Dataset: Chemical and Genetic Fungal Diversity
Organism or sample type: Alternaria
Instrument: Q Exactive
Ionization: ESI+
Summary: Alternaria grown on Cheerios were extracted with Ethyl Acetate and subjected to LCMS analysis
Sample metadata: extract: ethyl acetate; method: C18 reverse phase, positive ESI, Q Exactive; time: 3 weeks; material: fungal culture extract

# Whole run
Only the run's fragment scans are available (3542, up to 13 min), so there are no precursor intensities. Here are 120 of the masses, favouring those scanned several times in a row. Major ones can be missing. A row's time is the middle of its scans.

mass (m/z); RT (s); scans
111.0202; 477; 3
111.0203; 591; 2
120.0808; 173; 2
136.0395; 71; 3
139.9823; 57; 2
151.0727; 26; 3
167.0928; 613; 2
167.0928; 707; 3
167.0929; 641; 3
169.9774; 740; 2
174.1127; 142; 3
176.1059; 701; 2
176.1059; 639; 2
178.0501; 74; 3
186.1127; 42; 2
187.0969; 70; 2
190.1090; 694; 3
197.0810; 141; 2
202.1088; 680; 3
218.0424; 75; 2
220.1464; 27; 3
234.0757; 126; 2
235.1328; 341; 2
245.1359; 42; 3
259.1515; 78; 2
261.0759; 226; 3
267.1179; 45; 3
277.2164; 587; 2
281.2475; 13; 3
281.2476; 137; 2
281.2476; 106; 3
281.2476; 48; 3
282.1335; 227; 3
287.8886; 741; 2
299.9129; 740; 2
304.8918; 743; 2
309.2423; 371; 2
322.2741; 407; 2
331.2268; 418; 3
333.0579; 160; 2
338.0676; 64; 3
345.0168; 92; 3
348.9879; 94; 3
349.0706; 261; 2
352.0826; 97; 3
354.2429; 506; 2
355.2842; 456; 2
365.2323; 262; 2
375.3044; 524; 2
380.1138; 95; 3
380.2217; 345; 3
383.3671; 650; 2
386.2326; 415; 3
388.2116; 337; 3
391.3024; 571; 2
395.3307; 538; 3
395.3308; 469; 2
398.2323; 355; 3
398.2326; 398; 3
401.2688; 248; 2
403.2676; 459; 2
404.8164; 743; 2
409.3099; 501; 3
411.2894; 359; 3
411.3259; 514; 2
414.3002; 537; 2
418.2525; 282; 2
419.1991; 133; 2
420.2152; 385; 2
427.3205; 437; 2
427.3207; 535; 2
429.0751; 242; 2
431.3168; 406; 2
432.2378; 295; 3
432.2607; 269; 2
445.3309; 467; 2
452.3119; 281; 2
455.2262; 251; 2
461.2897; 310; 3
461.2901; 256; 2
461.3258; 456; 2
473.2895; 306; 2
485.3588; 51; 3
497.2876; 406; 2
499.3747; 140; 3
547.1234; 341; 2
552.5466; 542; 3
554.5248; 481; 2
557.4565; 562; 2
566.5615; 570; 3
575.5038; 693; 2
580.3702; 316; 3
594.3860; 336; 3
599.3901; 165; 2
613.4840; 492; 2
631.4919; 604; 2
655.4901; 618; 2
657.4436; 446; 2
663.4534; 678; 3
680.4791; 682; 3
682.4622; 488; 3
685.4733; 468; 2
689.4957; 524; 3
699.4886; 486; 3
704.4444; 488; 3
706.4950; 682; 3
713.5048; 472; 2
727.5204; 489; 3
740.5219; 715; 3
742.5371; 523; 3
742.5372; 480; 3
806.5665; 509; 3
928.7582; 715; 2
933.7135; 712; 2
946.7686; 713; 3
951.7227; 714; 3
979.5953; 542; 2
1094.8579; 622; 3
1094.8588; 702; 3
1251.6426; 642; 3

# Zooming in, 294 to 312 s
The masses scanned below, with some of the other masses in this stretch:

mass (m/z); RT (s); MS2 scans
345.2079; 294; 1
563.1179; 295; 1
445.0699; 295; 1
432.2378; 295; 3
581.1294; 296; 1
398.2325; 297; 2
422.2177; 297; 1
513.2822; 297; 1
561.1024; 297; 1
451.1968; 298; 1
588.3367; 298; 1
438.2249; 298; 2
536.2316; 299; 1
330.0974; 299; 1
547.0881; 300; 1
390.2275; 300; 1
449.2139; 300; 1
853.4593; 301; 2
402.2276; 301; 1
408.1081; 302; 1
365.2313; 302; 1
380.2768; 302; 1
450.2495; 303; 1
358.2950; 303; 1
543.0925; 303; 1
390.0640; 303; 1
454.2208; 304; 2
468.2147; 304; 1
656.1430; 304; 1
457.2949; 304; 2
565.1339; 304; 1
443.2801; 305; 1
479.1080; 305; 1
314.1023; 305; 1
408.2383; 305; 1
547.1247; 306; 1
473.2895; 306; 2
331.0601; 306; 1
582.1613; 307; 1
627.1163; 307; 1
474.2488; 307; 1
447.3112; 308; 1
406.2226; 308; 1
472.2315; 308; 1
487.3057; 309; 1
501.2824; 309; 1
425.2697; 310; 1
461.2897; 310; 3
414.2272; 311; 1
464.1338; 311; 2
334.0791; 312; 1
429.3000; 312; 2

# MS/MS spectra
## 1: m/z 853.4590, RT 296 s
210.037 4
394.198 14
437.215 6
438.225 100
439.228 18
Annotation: Tentative composition C48H66N2NaO10+. This ion alone may not settle the call. Estimated probability 0.60.
Fragment ions: 438.225: C24H33NNaO5+; 437.215: C21H34NaO8+; 394.198: C22H29NNaO4+

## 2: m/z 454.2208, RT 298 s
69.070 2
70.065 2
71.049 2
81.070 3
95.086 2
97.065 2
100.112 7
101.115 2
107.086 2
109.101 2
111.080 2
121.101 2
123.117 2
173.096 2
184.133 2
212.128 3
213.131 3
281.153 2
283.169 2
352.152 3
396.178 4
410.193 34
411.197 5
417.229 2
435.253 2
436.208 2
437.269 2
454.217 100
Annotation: Small ions: 123.117 C9H15+, 121.101 C9H13+, 111.080 C7H11O+, 109.101 C8H13+, 107.086 C8H11+, 100.112 C6H14N+, 97.065 C6H9O+, 95.086 C7H11+, 81.070 C6H9+, 70.065 C4H8N+, 69.070 C5H9+.

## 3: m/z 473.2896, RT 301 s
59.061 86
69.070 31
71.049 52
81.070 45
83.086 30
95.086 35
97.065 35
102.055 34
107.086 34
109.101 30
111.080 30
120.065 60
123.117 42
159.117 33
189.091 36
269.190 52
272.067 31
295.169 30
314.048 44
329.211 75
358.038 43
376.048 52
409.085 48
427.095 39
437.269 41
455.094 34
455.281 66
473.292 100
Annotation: Ion formula C28H41O6+; adduct and structure open. This scan alone may not settle the call. Estimated probability 0.98.
Fragment ions: 473.292: C28H41O6+ precursor; 437.269: C28H37O4+; 329.211: C21H29O3+; 295.169: C20H23O2+; 269.190: C19H25O+; 189.091: C12H13O2+; 159.117: C12H15+; 123.117: C9H15+; 111.080: C7H11O+; 109.101: C8H13+; 107.086: C8H11+; 97.065: C6H9O+; 95.086: C7H11+; 83.086: C6H11+; 81.070: C6H9+; 71.049: C4H7O+; 69.070: C5H9+

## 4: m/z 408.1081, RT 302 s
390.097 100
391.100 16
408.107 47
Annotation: Tentative composition C22H18NO7+. Estimated probability 0.68.
Fragment ions: 408.107: C22H18NO7+ precursor; 390.097: C22H16NO6+

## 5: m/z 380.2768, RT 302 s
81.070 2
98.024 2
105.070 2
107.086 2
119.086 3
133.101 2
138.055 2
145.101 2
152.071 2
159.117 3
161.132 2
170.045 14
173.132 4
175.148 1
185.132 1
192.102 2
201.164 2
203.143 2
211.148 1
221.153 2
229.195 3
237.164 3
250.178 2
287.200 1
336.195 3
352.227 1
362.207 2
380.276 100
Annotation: Ion formula C20H39NNaO4+; adduct and structure open. This ion alone may not settle the call. Estimated probability 0.97.
Fragment ions: 380.276: C20H39NNaO4+ precursor; 250.178: C13H25NNaO2+; 229.195: C17H25+; 203.143: C14H19O+; 201.164: C15H21+; 185.132: C14H17+; 175.148: C13H19+; 173.132: C13H17+; 161.132: C12H17+; 159.117: C12H15+; 152.071: C8H10NO2+; 145.101: C11H13+; 138.055: C7H8NO2+; 133.101: C10H13+; 119.086: C9H11+; 107.086: C8H11+; 105.070: C8H9+; 98.024: C4H4NO2+; 81.070: C6H9+

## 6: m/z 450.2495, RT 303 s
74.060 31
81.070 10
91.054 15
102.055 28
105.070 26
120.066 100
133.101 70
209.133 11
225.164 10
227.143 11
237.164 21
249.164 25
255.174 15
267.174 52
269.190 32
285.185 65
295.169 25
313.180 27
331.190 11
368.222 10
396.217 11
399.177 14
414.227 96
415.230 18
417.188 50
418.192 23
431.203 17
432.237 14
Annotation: C24H36NO7+; most likely C24H35NO7 as [M+H]+. No structure assigned. Estimated probability 0.94.
Fragment ions: 414.227: C24H32NO5+; 396.217: C24H30NO4+; 368.222: C23H30NO3+; 331.190: C20H27O4+; 313.180: C20H25O3+; 285.185: C19H25O2+; 269.190: C19H25O+; 267.174: C19H23O+; 255.174: C18H23O+; 237.164: C18H21+; 227.143: C16H19O+; 225.164: C17H21+; 209.133: C16H17+; 133.101: C10H13+; 120.066: C4H10NO3+; 105.070: C8H9+; 102.055: C4H8NO2+; 91.054: C7H7+; 81.070: C6H9+; 74.060: C3H8NO+

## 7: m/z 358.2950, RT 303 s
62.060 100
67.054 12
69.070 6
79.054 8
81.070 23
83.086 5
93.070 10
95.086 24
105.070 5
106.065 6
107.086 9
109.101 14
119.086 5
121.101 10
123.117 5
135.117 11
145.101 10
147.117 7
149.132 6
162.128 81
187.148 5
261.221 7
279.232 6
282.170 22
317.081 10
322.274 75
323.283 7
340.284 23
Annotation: Ion formula C20H40NO4+; adduct and structure open. Estimated probability 0.99.
Fragment ions: 340.284: C20H38NO3+; 322.274: C20H36NO2+; 279.232: C18H31O2+; 261.221: C18H29O+; 187.148: C14H19+; 162.128: C11H16N+; 149.132: C11H17+; 147.117: C11H15+; 145.101: C11H13+; 135.117: C10H15+; 123.117: C9H15+; 121.101: C9H13+; 119.086: C9H11+; 109.101: C8H13+; 107.086: C8H11+; 106.065: C7H8N+; 105.070: C8H9+; 95.086: C7H11+; 93.070: C7H9+; 83.086: C6H11+; 81.070: C6H9+; 79.054: C6H7+; 69.070: C5H9+; 67.054: C5H7+; 62.060: C2H8NO+

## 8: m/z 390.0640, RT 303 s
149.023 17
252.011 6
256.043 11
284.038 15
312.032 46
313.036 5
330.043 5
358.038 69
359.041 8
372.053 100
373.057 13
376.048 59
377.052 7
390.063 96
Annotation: C18H16NO7S+; most likely C18H15NO7S as [M+H]+. No structure assigned. Estimated probability 0.81.
Fragment ions: 390.063: C18H16NO7S+ precursor; 376.048: C17H14NO7S+; 372.053: C18H14NO6S+; 358.038: C17H12NO6S+; 330.043: C16H12NO5S+; 312.032: C16H10NO4S+; 284.038: C15H10NO3S+; 256.043: C14H10NO2S+; 149.023: C8H5O3+

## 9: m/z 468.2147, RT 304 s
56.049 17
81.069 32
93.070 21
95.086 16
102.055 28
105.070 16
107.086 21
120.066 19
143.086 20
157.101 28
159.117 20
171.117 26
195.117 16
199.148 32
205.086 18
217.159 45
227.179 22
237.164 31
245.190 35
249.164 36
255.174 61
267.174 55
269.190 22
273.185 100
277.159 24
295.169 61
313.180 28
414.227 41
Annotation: Small ions: 171.117 C13H15+, 159.117 C12H15+, 157.101 C12H13+, 143.086 C11H11+, 120.066 C4H10NO3+, 107.086 C8H11+, 105.070 C8H9+, 102.055 C4H8NO2+, 95.086 C7H11+, 93.070 C7H9+, 56.049 C3H6N+. Formula candidates: C23H35NO7P+ 0.22.

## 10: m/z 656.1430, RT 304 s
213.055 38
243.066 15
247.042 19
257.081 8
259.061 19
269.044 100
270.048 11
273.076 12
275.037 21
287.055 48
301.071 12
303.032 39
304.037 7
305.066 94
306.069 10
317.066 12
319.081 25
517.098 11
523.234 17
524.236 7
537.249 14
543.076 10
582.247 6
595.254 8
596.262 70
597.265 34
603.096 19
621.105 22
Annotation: Tentative composition C31H30NO13S+. Estimated probability 0.81.
Fragment ions: 621.105: C31H25O12S+; 603.096: C31H23O11S+; 543.076: C29H19O9S+; 517.098: C24H21O13+; 319.081: C16H15O7+; 317.066: C16H13O7+; 305.066: C15H13O7+; 303.032: C15H11O5S+; 301.071: C16H13O6+; 287.055: C15H11O6+; 273.076: C15H13O5+; 269.044: C15H9O5+; 259.061: C14H11O5+; 257.081: C15H13O4+; 247.042: C13H11O3S+; 243.066: C14H11O4+; 213.055: C13H9O3+

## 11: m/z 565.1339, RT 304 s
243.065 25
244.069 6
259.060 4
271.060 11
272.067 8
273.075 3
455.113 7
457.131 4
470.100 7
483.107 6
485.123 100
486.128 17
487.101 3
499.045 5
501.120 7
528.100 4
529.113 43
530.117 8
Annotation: C29H25O12+; most likely C29H24O12 as [M+H]+. No structure assigned. Estimated probability 0.99.
Candidates for C29H24O12 [M+H]+, with the chance of each: COc1cc(O)c(C(=O)O)c(-c2c(C)cc(O)c(O)c2-c2c(O)c(O)cc(C)c2-c2cc(O)cc(O)c2C(=O)O)c1 (in silico), p=0.13; other, p=0.87
Fragment ions: 529.113: C29H21O10+; 501.120: C28H21O9+; 485.123: C28H21O8+; 483.107: C28H19O8+; 455.113: C27H19O7+; 271.060: C15H11O5+; 259.060: C14H11O5+; 243.065: C14H11O4+

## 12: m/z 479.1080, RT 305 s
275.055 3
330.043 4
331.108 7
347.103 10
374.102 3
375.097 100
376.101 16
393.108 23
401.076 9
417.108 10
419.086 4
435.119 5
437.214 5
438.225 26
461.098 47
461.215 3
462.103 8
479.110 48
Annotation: Reads as iron adduct ion (FeC17H29NO11+). Estimated probability 0.63.

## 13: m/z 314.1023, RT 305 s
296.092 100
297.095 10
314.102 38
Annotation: C17H16NO5+; most likely C17H15NO5 as [M+H]+. No structure assigned. Estimated probability 0.83.
Fragment ions: 314.102: C17H16NO5+ precursor; 296.092: C17H14NO4+

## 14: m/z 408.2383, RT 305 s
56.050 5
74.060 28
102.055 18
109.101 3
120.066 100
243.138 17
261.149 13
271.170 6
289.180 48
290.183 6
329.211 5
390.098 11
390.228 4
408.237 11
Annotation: C22H34NO6+; most likely C22H33NO6 as [M+H]+. No structure assigned. Estimated probability 0.94.
Fragment ions: 408.237: C22H34NO6+ precursor; 390.228: C22H32NO5+; 329.211: C21H29O3+; 289.180: C18H25O3+; 271.170: C18H23O2+; 261.149: C16H21O3+; 243.138: C16H19O2+; 120.066: C4H10NO3+; 102.055: C4H8NO2+; 74.060: C3H8NO+; 56.050: C3H6N+

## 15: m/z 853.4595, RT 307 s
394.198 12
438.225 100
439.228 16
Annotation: Tentative composition C48H66N2NaO10+. This ion alone may not settle the call. Estimated probability 0.78.
Fragment ions: 438.225: C24H33NNaO5+; 394.198: C22H29NNaO4+

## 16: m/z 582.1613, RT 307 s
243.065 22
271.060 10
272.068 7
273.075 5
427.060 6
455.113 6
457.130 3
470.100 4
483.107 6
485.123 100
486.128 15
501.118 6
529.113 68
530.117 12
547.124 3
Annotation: Appears at about the same time as scan 11, and the two masses fit one molecule, C29H24O12, as [M+H]+ there and [M+NH4]+ here. So this ion is probably C29H28NO12+.
Fragment ions: 529.113: C29H21O10+; 501.118: C28H21O9+; 485.123: C28H21O8+; 483.107: C28H19O8+; 455.113: C27H19O7+; 273.075: C15H13O5+; 271.060: C15H11O5+; 243.065: C14H11O4+

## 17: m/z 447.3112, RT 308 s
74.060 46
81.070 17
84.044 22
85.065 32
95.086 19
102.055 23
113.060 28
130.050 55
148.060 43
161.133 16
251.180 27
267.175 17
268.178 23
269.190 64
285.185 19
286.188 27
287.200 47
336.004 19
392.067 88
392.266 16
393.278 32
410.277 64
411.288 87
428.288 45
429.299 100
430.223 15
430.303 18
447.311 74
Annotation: Ion formula C27H43O5+; adduct and structure open.

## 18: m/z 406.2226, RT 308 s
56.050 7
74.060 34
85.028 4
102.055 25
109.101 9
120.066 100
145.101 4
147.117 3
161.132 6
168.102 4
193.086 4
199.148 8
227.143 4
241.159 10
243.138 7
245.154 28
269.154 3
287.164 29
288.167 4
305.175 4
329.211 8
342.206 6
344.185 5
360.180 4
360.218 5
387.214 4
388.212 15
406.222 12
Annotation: C22H32NO6+; most likely C22H31NO6 as [M+H]+. No structure assigned. Estimated probability 0.78. Likely class: Carboxylic acids and derivatives.
Fragment ions: 406.222: C22H32NO6+ precursor; 388.212: C22H30NO5+; 360.218: C21H30NO4+; 344.185: C20H26NO4+; 342.206: C21H28NO3+; 329.211: C21H29O3+; 287.164: C18H23O3+; 245.154: C16H21O2+; 243.138: C16H19O2+; 241.159: C17H21O+; 199.148: C15H19+; 193.086: C11H13O3+; 168.102: C9H14NO2+; 161.132: C12H17+; 120.066: C4H10NO3+; 109.101: C8H13+; 102.055: C4H8NO2+; 74.060: C3H8NO+; 56.050: C3H6N+

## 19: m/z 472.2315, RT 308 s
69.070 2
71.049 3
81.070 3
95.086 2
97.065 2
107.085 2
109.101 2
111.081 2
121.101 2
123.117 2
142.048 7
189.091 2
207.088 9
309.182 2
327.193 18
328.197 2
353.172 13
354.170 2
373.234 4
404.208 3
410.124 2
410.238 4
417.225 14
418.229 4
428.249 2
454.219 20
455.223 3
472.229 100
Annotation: C24H35NNaO7+; most likely C24H35NO7 as [M+Na]+. No structure assigned. Estimated probability 0.87.
Fragment ions: 472.229: C24H35NNaO7+ precursor; 454.219: C24H33NNaO6+; 417.225: C22H34NaO6+; 404.208: C22H30NO6+; 373.234: C21H34NaO4+; 354.170: C21H24NO4+; 353.172: C20H26NaO4+; 327.193: C19H28NaO3+; 309.182: C19H26NaO2+; 189.091: C12H13O2+; 142.048: C4H9NNaO3+; 123.117: C9H15+; 121.101: C9H13+; 111.081: C7H11O+; 109.101: C8H13+; 107.085: C8H11+; 97.065: C6H9O+; 95.086: C7H11+; 81.070: C6H9+; 71.049: C4H7O+; 69.070: C5H9+

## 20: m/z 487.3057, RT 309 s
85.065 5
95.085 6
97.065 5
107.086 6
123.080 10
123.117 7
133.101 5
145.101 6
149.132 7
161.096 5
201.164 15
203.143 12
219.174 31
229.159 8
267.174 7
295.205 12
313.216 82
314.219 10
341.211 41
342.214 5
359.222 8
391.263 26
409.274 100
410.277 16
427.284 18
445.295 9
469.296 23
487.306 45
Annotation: Ion formula C29H43O6+; adduct and structure open. Estimated probability 1.00.
Fragment ions: 487.306: C29H43O6+ precursor; 469.296: C29H41O5+; 445.295: C27H41O5+; 427.284: C27H39O4+; 409.274: C27H37O3+; 391.263: C27H35O2+; 359.222: C22H31O4+; 341.211: C22H29O3+; 313.216: C21H29O2+; 295.205: C21H27O+; 267.174: C19H23O+; 229.159: C16H21O+; 219.174: C15H23O+; 203.143: C14H19O+; 201.164: C15H21+; 161.096: C11H13O+; 149.132: C11H17+; 145.101: C11H13+; 133.101: C10H13+; 123.117: C9H15+; 123.080: C8H11O+; 107.086: C8H11+; 97.065: C6H9O+; 95.085: C7H11+; 85.065: C5H9O+

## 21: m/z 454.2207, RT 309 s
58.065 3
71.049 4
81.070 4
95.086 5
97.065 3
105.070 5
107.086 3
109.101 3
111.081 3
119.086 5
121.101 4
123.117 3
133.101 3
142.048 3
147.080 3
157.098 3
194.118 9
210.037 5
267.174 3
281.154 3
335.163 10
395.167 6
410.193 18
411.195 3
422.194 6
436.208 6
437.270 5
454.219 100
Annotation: Ion formula C24H33NNaO6+; adduct and structure open. This ion alone may not settle the call. Estimated probability 0.92.
Fragment ions: 454.219: C24H33NNaO6+ precursor; 436.208: C24H31NNaO5+; 422.194: C23H29NNaO5+; 410.193: C22H29NNaO5+; 335.163: C20H24NaO3+; 281.154: C19H21O2+; 267.174: C19H23O+; 210.037: C7H9NNaO5+; 194.118: C11H16NO2+; 147.080: C10H11O+; 142.048: C4H9NNaO3+; 133.101: C10H13+; 123.117: C9H15+; 121.101: C9H13+; 119.086: C9H11+; 111.081: C7H11O+; 109.101: C8H13+; 107.086: C8H11+; 105.070: C8H9+; 97.065: C6H9O+; 95.086: C7H11+; 81.070: C6H9+; 71.049: C4H7O+; 58.065: C3H8N+

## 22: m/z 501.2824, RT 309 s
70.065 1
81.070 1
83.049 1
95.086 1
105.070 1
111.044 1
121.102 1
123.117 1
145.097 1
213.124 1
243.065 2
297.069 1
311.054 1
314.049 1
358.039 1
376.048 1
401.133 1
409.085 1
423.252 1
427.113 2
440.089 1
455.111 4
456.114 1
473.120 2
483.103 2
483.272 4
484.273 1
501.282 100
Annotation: Mass differences fit H2O to 483.272. Small ions: 145.097 C6H13N2O2+, 123.117 C9H15+, 121.102 C9H13+, 111.044 C6H7O2+, 105.070 C8H9+, 95.086 C7H11+, 83.049 C5H7O+, 81.070 C6H9+, 70.065 C4H8N+. Often a marker: 70.065 (proline immonium); isomers are possible.

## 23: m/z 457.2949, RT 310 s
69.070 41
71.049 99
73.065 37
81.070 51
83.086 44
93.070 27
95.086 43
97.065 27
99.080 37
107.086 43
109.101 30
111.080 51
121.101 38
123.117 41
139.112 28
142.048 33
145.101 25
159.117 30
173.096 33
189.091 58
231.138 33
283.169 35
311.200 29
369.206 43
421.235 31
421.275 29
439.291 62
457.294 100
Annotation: Ion formula C28H41O5+; adduct and structure open. Estimated probability 0.99.
Fragment ions: 457.294: C28H41O5+ precursor; 369.206: C23H29O4+; 311.200: C21H27O2+; 283.169: C19H23O2+; 231.138: C15H19O2+; 189.091: C12H13O2+; 173.096: C12H13O+; 159.117: C12H15+; 145.101: C11H13+; 139.112: C9H15O+; 123.117: C9H15+; 121.101: C9H13+; 111.080: C7H11O+; 109.101: C8H13+; 107.086: C8H11+; 99.080: C6H11O+; 97.065: C6H9O+; 95.086: C7H11+; 93.070: C7H9+; 83.086: C6H11+; 81.070: C6H9+; 73.065: C4H9O+; 71.049: C4H7O+; 69.070: C5H9+

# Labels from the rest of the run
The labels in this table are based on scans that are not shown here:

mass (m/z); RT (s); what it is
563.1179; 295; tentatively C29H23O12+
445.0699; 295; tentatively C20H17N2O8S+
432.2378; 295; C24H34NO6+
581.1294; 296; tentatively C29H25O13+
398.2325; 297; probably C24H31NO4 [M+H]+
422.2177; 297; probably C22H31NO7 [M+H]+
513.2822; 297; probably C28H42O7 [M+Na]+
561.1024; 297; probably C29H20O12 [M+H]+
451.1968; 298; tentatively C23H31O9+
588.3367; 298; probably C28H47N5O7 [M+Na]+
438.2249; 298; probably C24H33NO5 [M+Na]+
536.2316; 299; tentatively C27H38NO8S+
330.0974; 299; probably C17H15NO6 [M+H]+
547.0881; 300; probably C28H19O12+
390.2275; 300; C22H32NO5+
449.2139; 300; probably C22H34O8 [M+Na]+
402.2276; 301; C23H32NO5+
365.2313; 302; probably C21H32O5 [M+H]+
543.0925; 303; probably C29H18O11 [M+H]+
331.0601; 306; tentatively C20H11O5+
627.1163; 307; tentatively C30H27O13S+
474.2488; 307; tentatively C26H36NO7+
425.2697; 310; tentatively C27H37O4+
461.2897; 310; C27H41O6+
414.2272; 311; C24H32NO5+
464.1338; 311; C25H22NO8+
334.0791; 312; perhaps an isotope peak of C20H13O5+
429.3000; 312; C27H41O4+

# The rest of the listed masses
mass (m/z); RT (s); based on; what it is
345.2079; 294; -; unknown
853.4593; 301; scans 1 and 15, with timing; probably [2M+Na]+ of the molecule that gives 438.2249 (C24H33NO5)
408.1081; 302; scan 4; tentatively C22H18NO7+
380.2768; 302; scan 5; probably C20H39NNaO4+
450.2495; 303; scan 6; probably C24H35NO7 [M+H]+
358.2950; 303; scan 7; C20H40NO4+
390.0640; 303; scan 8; probably C18H15NO7S [M+H]+
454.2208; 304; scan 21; probably C24H33NNaO6+
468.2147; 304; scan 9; unknown
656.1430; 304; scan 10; tentatively C31H30NO13S+
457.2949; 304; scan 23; C28H41O5+
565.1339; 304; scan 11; probably C29H24O12 [M+H]+
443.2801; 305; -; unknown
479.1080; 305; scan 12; probably an iron adduct ion
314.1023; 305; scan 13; probably C17H15NO5 [M+H]+
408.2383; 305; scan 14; probably C22H33NO6 [M+H]+
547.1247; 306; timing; probably [M+H-H2O]+ of the molecule that gives 565.1339 (C29H24O12)
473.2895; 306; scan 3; probably C28H41O6+
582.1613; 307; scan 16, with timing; probably [M+NH4]+ of the molecule that gives 565.1339 (C29H24O12)
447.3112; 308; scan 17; probably C27H43O5+
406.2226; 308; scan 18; probably C22H31NO6 [M+H]+
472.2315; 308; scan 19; probably C24H35NO7 [M+Na]+
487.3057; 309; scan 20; C29H43O6+
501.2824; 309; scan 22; unknown

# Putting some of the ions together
- At 298 s, 2 masses probably come from one molecule, C24H33NO5: 438.2249 [M+Na]+ and 853.4593 [2M+Na]+.
- At 304 s, 3 masses probably come from one molecule, C29H24O12: 565.1339 [M+H]+, 582.1613 [M+NH4]+ and 547.1247 [M+H-H2O]+.